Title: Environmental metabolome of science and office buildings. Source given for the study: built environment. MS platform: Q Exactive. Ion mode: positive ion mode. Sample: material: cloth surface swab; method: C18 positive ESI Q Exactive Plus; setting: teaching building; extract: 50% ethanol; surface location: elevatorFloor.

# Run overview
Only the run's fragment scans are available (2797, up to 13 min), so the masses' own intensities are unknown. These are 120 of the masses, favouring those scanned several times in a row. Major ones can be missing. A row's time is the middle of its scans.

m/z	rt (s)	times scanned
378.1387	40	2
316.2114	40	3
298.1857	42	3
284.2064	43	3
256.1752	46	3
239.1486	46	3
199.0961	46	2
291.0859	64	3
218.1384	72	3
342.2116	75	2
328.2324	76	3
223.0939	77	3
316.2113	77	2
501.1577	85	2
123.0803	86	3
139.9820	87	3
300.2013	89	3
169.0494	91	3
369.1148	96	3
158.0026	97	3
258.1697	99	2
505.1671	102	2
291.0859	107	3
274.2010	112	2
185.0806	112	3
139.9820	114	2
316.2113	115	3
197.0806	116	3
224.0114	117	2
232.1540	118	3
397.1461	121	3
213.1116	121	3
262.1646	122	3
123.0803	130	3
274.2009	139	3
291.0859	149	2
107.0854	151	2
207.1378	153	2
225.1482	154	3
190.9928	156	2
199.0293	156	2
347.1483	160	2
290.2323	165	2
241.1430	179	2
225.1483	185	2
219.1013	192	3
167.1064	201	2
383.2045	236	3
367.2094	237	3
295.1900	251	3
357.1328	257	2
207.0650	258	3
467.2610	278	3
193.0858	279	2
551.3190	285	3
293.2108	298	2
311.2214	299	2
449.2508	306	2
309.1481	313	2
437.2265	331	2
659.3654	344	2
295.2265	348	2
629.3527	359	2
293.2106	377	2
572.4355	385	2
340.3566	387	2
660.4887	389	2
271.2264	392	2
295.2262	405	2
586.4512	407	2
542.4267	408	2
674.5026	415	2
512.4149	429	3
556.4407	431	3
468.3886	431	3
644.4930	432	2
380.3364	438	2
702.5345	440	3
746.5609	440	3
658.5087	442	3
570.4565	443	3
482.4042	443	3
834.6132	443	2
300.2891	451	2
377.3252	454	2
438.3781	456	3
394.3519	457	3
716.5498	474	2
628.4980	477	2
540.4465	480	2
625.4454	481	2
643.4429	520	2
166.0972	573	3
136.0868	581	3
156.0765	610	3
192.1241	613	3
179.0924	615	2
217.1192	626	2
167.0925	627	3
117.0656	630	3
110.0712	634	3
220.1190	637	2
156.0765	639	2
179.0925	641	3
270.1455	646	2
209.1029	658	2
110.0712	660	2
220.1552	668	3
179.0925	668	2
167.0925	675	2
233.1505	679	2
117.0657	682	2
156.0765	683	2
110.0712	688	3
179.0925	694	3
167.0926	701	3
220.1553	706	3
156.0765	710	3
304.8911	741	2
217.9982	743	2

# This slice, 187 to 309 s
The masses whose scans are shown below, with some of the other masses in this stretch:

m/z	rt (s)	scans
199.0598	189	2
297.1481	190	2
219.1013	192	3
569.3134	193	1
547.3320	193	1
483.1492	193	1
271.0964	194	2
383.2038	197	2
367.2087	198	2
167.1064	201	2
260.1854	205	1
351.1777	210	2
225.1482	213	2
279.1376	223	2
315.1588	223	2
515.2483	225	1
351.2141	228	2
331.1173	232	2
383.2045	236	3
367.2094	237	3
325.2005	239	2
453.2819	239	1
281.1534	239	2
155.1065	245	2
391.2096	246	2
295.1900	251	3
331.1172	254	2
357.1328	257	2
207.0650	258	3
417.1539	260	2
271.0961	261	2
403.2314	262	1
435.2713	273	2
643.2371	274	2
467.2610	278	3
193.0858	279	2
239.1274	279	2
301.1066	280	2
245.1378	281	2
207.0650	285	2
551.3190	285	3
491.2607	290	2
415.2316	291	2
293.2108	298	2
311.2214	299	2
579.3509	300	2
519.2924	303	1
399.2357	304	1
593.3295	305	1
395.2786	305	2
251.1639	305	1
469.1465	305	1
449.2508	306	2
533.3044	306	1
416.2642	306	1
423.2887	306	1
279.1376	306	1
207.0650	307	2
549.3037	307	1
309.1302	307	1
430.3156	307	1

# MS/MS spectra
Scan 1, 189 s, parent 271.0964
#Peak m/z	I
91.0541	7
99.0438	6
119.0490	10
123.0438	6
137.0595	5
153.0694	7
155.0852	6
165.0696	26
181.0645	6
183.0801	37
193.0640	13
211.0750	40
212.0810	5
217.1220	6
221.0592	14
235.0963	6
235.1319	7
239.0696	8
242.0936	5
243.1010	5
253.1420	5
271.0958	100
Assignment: [M+H]+ of C16H14O4; a weak lead is COc1cc(C=Cc2ccc(O)c(C=O)c2)ccc1O or something close to it. Likely class: Stilbenes.
Peak formulas, by exact mass:
271.0958: C16H15O4+ precursor
243.1010: C15H15O3+ loss of CO
242.0936: C15H14O3+•
239.0696: C15H11O3+ loss of CH4O
221.0592: C15H9O2+
211.0750: C14H11O2+ loss of C2H4O2
193.0640: C14H9O+ loss of C2H6O3
183.0801: C13H11O+ loss of C3H4O3
181.0645: C13H9O+ loss of C3H6O3
165.0696: C13H9+
155.0852: C12H11+
153.0694: C12H9+
137.0595: C8H9O2+
123.0438: C7H7O2+
119.0490: C8H7O+
99.0438: C5H7O2+
91.0541: C7H7+
Ranked candidates for C16H14O4 [M+H]+:
COc1cc(C=Cc2ccc(O)c(C=O)c2)ccc1O: 12%
COc1cc(C=Cc2ccc(O)cc2)cc(C=O)c1O (in silico): 5%
something else: 83%

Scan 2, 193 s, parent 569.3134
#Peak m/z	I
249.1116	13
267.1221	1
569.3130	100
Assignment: Likely dodecaethylene glycol, OCCOCCOCCOCCOCCOCCOCCOCCOCCOCCOCCOCCO (C24H50O13, [M+Na]+). This ion alone may not settle the call.
Peak formulas, by exact mass:
569.3130: C24H50NaO13+ precursor
267.1221: C14H19O5+
249.1116: C14H17O4+

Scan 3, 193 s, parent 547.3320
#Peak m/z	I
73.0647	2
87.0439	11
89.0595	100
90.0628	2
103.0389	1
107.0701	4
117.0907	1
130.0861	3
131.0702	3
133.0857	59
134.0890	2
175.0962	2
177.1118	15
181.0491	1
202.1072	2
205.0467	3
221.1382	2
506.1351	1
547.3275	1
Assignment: Elutes with scan 2, and the two masses fit one molecule, C24H50O13, as [M+Na]+ there and [M+H]+ here. Likely dodecaethylene glycol, OCCOCCOCCOCCOCCOCCOCCOCCOCCOCCOCCOCCO (C24H50O13, [M+H]+).
Peak formulas, by exact mass:
547.3275: C24H51O13+ precursor
177.1118: C8H17O4+ (piece *CCOCCOCCOCCO)
133.0857: C6H13O3+ (piece *CCOCCOCCO)
89.0595: C4H9O2+ (piece *CCOCCO)
87.0439: C4H7O2+
Ranked candidates for C24H50O13 [M+H]+:
dodecaethylene glycol, OCCOCCOCCOCCOCCOCCOCCOCCOCCOCCOCCOCCO: 84%
something else: 16%

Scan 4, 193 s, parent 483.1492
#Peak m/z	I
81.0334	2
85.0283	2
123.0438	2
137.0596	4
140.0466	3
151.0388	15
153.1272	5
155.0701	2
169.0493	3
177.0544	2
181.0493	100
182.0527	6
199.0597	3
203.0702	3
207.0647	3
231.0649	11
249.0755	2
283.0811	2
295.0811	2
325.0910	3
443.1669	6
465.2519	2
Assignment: [M+H]+ of C22H26O12; a weak lead is COc1cc(OC2OC(COC(=O)c3cc(OC)c(O)c(OC)c3)C(O)C(O)C2O)ccc1O or something close to it.
Peak formulas, by exact mass:
231.0649: C13H11O4+
181.0493: C9H9O4+
153.1272: C10H17O+
151.0388: C8H7O3+
Ranked candidates for C22H26O12 [M+H]+:
COc1cc(OC2OC(COC(=O)c3cc(OC)c(O)c(OC)c3)C(O)C(O)C2O)ccc1O: 16%
4-Hydroxy-2-methoxyphenol 1-O-(6-O-syringoyl)glucoside, COc1cc(O)ccc1OC1OC(COC(=O)c2cc(OC)c(O)c(OC)c2)C(O)C(O)C1O: 4%
something else: 80%

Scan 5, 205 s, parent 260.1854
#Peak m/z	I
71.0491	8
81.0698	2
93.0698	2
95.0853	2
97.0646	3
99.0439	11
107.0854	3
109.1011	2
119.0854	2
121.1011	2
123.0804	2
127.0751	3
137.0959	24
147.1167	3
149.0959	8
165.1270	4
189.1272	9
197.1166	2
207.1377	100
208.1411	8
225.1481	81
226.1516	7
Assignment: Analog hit: a known compound | CC(C)(O)C1CC=C(CCO)C(O)C1 | [M+NH4]+ | delta +42.0106 | +C2H2O. That gives C13H22O4 ([M+NH4]+). Treat the relationship as a lead only.
Peak formulas, by exact mass:
225.1481: C13H21O3+ loss of H2O + NH3
207.1377: C13H19O2+ loss of 2 H2O + NH3
189.1272: C13H17O+
165.1270: C11H17O+
149.0959: C10H13O+
147.1167: C11H15+
137.0959: C9H13O+
123.0804: C8H11O+
121.1011: C9H13+
119.0854: C9H11+
107.0854: C8H11+
97.0646: C6H9O+
95.0853: C7H11+
93.0698: C7H9+
81.0698: C6H9+

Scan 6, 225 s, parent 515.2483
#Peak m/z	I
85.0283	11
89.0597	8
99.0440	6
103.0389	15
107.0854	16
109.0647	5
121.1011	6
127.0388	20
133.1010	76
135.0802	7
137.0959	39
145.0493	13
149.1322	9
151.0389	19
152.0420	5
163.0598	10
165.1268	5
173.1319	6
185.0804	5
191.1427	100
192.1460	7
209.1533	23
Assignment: Composition C25H39O11+; not identified further.
Peak formulas, by exact mass:
209.1533: C13H21O2+
191.1427: C13H19O+
185.0804: C9H13O4+
173.1319: C13H17+
165.1268: C11H17O+
163.0598: C6H11O5+
151.0389: C8H7O3+
149.1322: C11H17+
145.0493: C6H9O4+
137.0959: C9H13O+
135.0802: C9H11O+
133.1010: C10H13+
127.0388: C6H7O3+
121.1011: C9H13+
109.0647: C7H9O+
107.0854: C8H11+
103.0389: C4H7O3+
99.0440: C5H7O2+
89.0597: C4H9O2+
85.0283: C4H5O2+

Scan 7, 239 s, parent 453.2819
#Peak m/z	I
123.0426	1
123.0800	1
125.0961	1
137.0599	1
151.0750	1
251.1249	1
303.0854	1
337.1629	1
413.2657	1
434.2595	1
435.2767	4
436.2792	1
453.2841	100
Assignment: Tentative composition C23H42NaO7+. A better scan would help confirm this.

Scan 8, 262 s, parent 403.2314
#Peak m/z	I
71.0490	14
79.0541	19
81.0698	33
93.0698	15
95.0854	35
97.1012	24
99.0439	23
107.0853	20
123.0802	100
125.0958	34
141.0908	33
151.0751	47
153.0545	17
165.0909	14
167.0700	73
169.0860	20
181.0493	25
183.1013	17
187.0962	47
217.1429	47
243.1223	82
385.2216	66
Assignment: Tentative composition C20H35O8+. This ion alone may not settle the call.
Peak formulas, by exact mass:
385.2216: C20H33O7+ loss of H2O
243.1223: C12H19O5+
217.1429: C11H21O4+
187.0962: C9H15O4+
183.1013: C10H15O3+
181.0493: C9H9O4+
169.0860: C9H13O3+
167.0700: C9H11O3+
165.0909: C10H13O2+
153.0545: C8H9O3+
151.0751: C9H11O2+
141.0908: C8H13O2+
125.0958: C8H13O+
123.0802: C8H11O+
107.0853: C8H11+
99.0439: C5H7O2+
97.1012: C7H13+
95.0854: C7H11+
93.0698: C7H9+
81.0698: C6H9+
79.0541: C6H7+
71.0490: C4H7O+

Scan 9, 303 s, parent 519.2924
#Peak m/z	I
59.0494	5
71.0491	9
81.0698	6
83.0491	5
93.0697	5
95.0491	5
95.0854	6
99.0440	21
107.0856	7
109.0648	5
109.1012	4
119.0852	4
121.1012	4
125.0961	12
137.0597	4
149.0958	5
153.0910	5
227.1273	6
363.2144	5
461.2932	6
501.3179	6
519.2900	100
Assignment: Likely formula C27H44O8 ([M+Na]+, ion C27H44NaO8+). A better scan would help confirm this.
Peak formulas, by exact mass:
519.2900: C27H44NaO8+ precursor
363.2144: C19H32NaO5+
227.1273: C12H19O4+
153.0910: C9H13O2+
149.0958: C10H13O+
137.0597: C8H9O2+
125.0961: C8H13O+
121.1012: C9H13+
119.0852: C9H11+
109.1012: C8H13+
109.0648: C7H9O+
107.0856: C8H11+
99.0440: C5H7O2+
95.0854: C7H11+
95.0491: C6H7O+
93.0697: C7H9+
83.0491: C5H7O+
81.0698: C6H9+
71.0491: C4H7O+
59.0494: C3H7O+

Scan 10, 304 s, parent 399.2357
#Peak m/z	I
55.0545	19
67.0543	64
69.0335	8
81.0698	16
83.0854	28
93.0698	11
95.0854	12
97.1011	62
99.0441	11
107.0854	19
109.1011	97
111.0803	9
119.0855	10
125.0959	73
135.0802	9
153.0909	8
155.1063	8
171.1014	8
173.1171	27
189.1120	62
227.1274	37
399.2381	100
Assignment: Likely formula C21H34O7 ([M+H]+, ion C21H35O7+). A better scan would help confirm this.
Peak formulas, by exact mass:
399.2381: C21H35O7+ precursor
227.1274: C12H19O4+
189.1120: C9H17O4+
173.1171: C9H17O3+
171.1014: C9H15O3+
155.1063: C9H15O2+
153.0909: C9H13O2+
135.0802: C9H11O+
125.0959: C8H13O+
119.0855: C9H11+
111.0803: C7H11O+
109.1011: C8H13+
107.0854: C8H11+
99.0441: C5H7O2+
97.1011: C7H13+
95.0854: C7H11+
93.0698: C7H9+
83.0854: C6H11+
81.0698: C6H9+
69.0335: C4H5O+
67.0543: C5H7+
55.0545: C4H7+

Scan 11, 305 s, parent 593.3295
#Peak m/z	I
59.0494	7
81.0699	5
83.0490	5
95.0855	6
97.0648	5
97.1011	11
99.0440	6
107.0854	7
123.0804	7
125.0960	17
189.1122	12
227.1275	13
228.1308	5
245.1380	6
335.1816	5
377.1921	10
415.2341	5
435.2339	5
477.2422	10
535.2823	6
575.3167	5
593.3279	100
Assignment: Tentative composition C30H50NaO10+. A better scan would help confirm this.
Peak formulas, by exact mass:
593.3279: C30H50NaO10+ precursor
575.3167: C30H48NaO9+ loss of H2O
435.2339: C22H36NaO7+
377.1921: C19H30NaO6+
335.1816: C17H28NaO5+
245.1380: C12H21O5+
227.1275: C12H19O4+
189.1122: C9H17O4+
125.0960: C8H13O+
123.0804: C8H11O+
107.0854: C8H11+
99.0440: C5H7O2+
97.1011: C7H13+
97.0648: C6H9O+
95.0855: C7H11+
83.0490: C5H7O+
81.0699: C6H9+
59.0494: C3H7O+

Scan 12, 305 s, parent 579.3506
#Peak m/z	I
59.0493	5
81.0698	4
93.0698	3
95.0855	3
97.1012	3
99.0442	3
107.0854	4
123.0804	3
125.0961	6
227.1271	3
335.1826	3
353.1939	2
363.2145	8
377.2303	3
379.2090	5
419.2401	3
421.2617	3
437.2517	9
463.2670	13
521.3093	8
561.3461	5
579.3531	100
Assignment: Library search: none. Formula: undetermined. Fragments with one fitting formula: 125.0961 C8H13O+, 123.0804 C8H11O+, 107.0854 C8H11+, 99.0442 C5H7O2+, 97.1012 C7H13+, 95.0855 C7H11+, 93.0698 C7H9+, 81.0698 C6H9+, 59.0493 C3H7O+.

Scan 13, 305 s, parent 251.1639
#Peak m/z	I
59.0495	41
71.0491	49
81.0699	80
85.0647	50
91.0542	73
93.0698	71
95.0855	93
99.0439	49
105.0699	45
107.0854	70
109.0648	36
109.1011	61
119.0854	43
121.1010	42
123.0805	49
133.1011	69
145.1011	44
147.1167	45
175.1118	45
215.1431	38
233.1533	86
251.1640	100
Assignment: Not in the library, but it fragments like 1-methyl-4-(6-methylhept-5-en-2-yl)-2,3-dioxabicyclo[2.2.2]oct-5-ene (CC(C)=CCCC(C)C12C=CC(C)(CC1)OO2) offset by +13.9793 = +O -H2. Formula C15H22O3, [M+H]+. Treat the relationship as a lead only.
Peak formulas, by exact mass:
251.1640: C15H23O3+ precursor
233.1533: C15H21O2+ loss of H2O
215.1431: C15H19O+ loss of 2 H2O
175.1118: C12H15O+ loss of C3H8O2
147.1167: C11H15+
145.1011: C11H13+
133.1011: C10H13+
123.0805: C8H11O+
121.1010: C9H13+
119.0854: C9H11+
109.1011: C8H13+
109.0648: C7H9O+
107.0854: C8H11+
105.0699: C8H9+
99.0439: C5H7O2+
95.0855: C7H11+
93.0698: C7H9+
91.0542: C7H7+
85.0647: C5H9O+
81.0699: C6H9+
71.0491: C4H7O+
59.0495: C3H7O+

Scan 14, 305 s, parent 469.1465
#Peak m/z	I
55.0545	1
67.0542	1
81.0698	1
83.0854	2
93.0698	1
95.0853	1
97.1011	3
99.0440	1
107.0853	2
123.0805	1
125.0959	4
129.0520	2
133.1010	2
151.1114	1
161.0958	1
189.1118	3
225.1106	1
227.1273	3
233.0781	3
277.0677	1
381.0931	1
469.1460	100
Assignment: Likely formula C23H26O9 ([M+Na]+, ion C23H26NaO9+).
Peak formulas, by exact mass:
469.1460: C23H26NaO9+ precursor
381.0931: C19H18NaO7+ loss of C4H8O2
277.0677: C12H14NaO6+
233.0781: C11H14NaO4+
227.1273: C12H19O4+
189.1118: C9H17O4+
161.0958: C11H13O+
151.1114: C10H15O+
133.1010: C10H13+
129.0520: C4H10NaO3+
125.0959: C8H13O+
123.0805: C8H11O+
107.0853: C8H11+
99.0440: C5H7O2+
97.1011: C7H13+
95.0853: C7H11+
93.0698: C7H9+
83.0854: C6H11+
81.0698: C6H9+
67.0542: C5H7+
55.0545: C4H7+

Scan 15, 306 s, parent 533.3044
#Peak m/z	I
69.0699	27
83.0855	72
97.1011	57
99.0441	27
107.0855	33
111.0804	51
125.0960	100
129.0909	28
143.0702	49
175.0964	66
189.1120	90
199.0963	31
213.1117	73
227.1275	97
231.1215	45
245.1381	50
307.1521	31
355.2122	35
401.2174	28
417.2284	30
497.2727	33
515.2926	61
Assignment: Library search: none. Formula: undetermined. Fragments with one fitting formula: 143.0702 C7H11O3+, 129.0909 C7H13O2+, 125.0960 C8H13O+, 111.0804 C7H11O+, 107.0855 C8H11+, 99.0441 C5H7O2+, 97.1011 C7H13+, 83.0855 C6H11+, 69.0699 C5H9+.

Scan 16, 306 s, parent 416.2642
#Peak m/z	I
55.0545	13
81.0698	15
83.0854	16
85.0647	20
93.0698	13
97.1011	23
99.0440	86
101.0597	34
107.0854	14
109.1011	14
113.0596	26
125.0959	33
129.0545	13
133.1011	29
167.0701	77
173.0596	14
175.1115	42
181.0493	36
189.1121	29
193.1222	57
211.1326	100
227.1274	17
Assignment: Likely formula C21H34O7 ([M+NH4]+, ion C21H38NO7+).
Peak formulas, by exact mass:
227.1274: C12H19O4+
211.1326: C12H19O3+
193.1222: C12H17O2+
189.1121: C9H17O4+
181.0493: C9H9O4+
175.1115: C12H15O+
173.0596: C11H9O2+
167.0701: C9H11O3+
133.1011: C10H13+
129.0545: C6H9O3+
125.0959: C8H13O+
113.0596: C6H9O2+
109.1011: C8H13+
107.0854: C8H11+
101.0597: C5H9O2+
99.0440: C5H7O2+
97.1011: C7H13+
93.0698: C7H9+
85.0647: C5H9O+
83.0854: C6H11+
81.0698: C6H9+
55.0545: C4H7+

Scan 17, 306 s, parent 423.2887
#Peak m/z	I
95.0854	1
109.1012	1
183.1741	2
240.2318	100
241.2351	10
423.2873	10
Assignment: Likely CCCCCCCCCCCC(=O)NCCC[N+](C)(C)CC(O)CS(=O)(=O)[O-] or a close isomer (C20H42N2O5S, [M+H]+). Likely class: Fatty Acyls.
Peak formulas, by exact mass:
423.2873: C20H43N2O5S+ precursor
240.2318: C15H30NO+

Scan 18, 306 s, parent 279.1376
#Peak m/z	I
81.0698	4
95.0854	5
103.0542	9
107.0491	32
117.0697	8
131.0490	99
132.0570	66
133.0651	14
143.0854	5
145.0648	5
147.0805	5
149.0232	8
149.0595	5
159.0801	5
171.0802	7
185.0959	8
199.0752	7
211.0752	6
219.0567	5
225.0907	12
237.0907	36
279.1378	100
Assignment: Tentative composition C19H19O2+.
Peak formulas, by exact mass:
279.1378: C19H19O2+ precursor
237.0907: C16H13O2+ loss of C3H6
225.0907: C15H13O2+ loss of C4H6
211.0752: C14H11O2+ loss of C5H8
199.0752: C13H11O2+ loss of C6H8
185.0959: C13H13O+ loss of C6H6O
171.0802: C12H11O+
159.0801: C11H11O+
149.0595: C9H9O2+
147.0805: C10H11O+
145.0648: C10H9O+
143.0854: C11H11+
133.0651: C9H9O+
132.0570: C9H8O+•
131.0490: C9H7O+
117.0697: C9H9+
107.0491: C7H7O+
103.0542: C8H7+
95.0854: C7H11+
81.0698: C6H9+

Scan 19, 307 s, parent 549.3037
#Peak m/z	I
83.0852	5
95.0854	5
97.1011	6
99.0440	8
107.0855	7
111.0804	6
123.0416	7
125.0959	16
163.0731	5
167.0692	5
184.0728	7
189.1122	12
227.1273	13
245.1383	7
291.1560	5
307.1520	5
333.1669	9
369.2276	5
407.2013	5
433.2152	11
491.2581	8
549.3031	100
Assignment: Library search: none. Formula: undetermined. Fragments with one fitting formula: 125.0959 C8H13O+, 111.0804 C7H11O+, 107.0855 C8H11+, 99.0440 C5H7O2+, 97.1011 C7H13+, 95.0854 C7H11+, 83.0852 C6H11+.

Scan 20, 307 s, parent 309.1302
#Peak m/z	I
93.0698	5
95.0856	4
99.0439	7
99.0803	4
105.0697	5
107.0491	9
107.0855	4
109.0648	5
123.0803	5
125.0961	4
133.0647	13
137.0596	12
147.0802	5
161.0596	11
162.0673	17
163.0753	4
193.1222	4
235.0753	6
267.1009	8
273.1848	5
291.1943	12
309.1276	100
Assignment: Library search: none. Formula: undetermined. Fragments with one fitting formula: 137.0596 C8H9O2+, 125.0961 C8H13O+, 123.0803 C8H11O+, 109.0648 C7H9O+, 107.0855 C8H11+, 107.0491 C7H7O+, 105.0697 C8H9+, 99.0803 C6H11O+, 99.0439 C5H7O2+, 95.0856 C7H11+, 93.0698 C7H9+.

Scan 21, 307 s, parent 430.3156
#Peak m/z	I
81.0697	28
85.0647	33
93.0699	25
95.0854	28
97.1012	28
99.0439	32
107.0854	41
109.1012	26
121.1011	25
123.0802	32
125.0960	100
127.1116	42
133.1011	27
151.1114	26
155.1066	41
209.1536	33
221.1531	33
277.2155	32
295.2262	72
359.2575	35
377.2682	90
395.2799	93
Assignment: Likely formula C23H40O6 ([M+NH4]+, ion C23H44NO6+).
Peak formulas, by exact mass:
395.2799: C23H39O5+ loss of H2O + NH3
377.2682: C23H37O4+ loss of 2 H2O + NH3
359.2575: C23H35O3+
295.2262: C18H31O3+
221.1531: C14H21O2+
209.1536: C13H21O2+
155.1066: C9H15O2+
151.1114: C10H15O+
133.1011: C10H13+
127.1116: C8H15O+
125.0960: C8H13O+
123.0802: C8H11O+
121.1011: C9H13+
109.1012: C8H13+
107.0854: C8H11+
99.0439: C5H7O2+
97.1012: C7H13+
95.0854: C7H11+
93.0699: C7H9+
85.0647: C5H9O+
81.0697: C6H9+

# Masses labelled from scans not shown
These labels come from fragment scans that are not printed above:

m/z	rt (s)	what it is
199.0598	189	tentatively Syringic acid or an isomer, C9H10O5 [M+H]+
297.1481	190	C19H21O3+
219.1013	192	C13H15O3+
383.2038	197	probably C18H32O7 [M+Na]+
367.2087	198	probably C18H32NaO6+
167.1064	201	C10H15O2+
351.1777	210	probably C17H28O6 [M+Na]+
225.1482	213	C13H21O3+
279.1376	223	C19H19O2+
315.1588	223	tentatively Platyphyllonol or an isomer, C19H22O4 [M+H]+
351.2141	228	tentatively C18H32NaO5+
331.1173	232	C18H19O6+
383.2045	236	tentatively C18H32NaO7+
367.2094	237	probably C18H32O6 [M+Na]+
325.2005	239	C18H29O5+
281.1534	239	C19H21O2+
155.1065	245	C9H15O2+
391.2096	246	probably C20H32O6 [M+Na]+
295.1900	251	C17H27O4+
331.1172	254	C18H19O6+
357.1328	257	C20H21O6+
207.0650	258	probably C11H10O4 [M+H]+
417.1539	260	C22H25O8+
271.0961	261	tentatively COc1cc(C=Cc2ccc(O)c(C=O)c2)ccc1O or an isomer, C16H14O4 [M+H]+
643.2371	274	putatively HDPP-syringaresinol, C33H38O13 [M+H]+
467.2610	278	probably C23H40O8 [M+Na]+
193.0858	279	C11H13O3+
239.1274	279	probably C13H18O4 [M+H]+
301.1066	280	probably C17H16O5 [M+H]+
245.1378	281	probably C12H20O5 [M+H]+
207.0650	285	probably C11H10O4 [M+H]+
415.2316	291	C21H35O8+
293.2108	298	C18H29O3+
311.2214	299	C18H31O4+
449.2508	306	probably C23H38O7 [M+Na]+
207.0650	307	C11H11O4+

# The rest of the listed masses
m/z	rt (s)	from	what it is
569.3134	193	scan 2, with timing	probably [M+Na]+ of the molecule that gives 547.3320 (likely dodecaethylene glycol), usually a lab contaminant
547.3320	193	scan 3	likely dodecaethylene glycol, C24H50O13 [M+H]+, usually a lab contaminant
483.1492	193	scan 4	tentatively COc1cc(OC2OC(COC(=O)c3cc(OC)c(O)c(OC)c3)C(O)C(O)C2O)ccc1O or an isomer, C22H26O12 [M+H]+
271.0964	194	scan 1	tentatively COc1cc(C=Cc2ccc(O)c(C=O)c2)ccc1O or an isomer, C16H14O4 [M+H]+
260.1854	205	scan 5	probably C13H22O4 [M+NH4]+
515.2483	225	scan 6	C25H39O11+
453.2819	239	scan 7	tentatively C23H42NaO7+
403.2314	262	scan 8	tentatively C20H35O8+
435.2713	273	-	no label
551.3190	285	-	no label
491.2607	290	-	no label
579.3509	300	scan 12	no label
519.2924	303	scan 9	probably C27H44O8 [M+Na]+
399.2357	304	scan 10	probably C21H34O7 [M+H]+
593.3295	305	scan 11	tentatively C30H50NaO10+
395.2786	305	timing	probably [M+H-H2O]+ of the molecule that gives 430.3156 (C23H40O6)
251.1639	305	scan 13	probably C15H22O3 [M+H]+
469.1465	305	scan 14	probably C23H26O9 [M+Na]+
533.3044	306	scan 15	no label
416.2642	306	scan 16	probably C21H34O7 [M+NH4]+
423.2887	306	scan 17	likely CCCCCCCCCCCC(=O)NCCC[N+](C)(C)CC(O)CS(=O)(=O)[O-] or an isomer, C20H42N2O5S [M+H]+, usually a lab contaminant
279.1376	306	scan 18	tentatively C19H19O2+
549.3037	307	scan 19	no label
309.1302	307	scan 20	no label
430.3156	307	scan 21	probably C23H40O6 [M+NH4]+

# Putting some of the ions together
- At 193 s, 2 masses probably come from one molecule, likely dodecaethylene glycol (C24H50O13), usually a lab contaminant: 547.3320 [M+H]+ and 569.3134 [M+Na]+.
- At 307 s, 2 masses probably come from one molecule, C23H40O6: 430.3156 [M+NH4]+ and 395.2786 [M+H-H2O]+.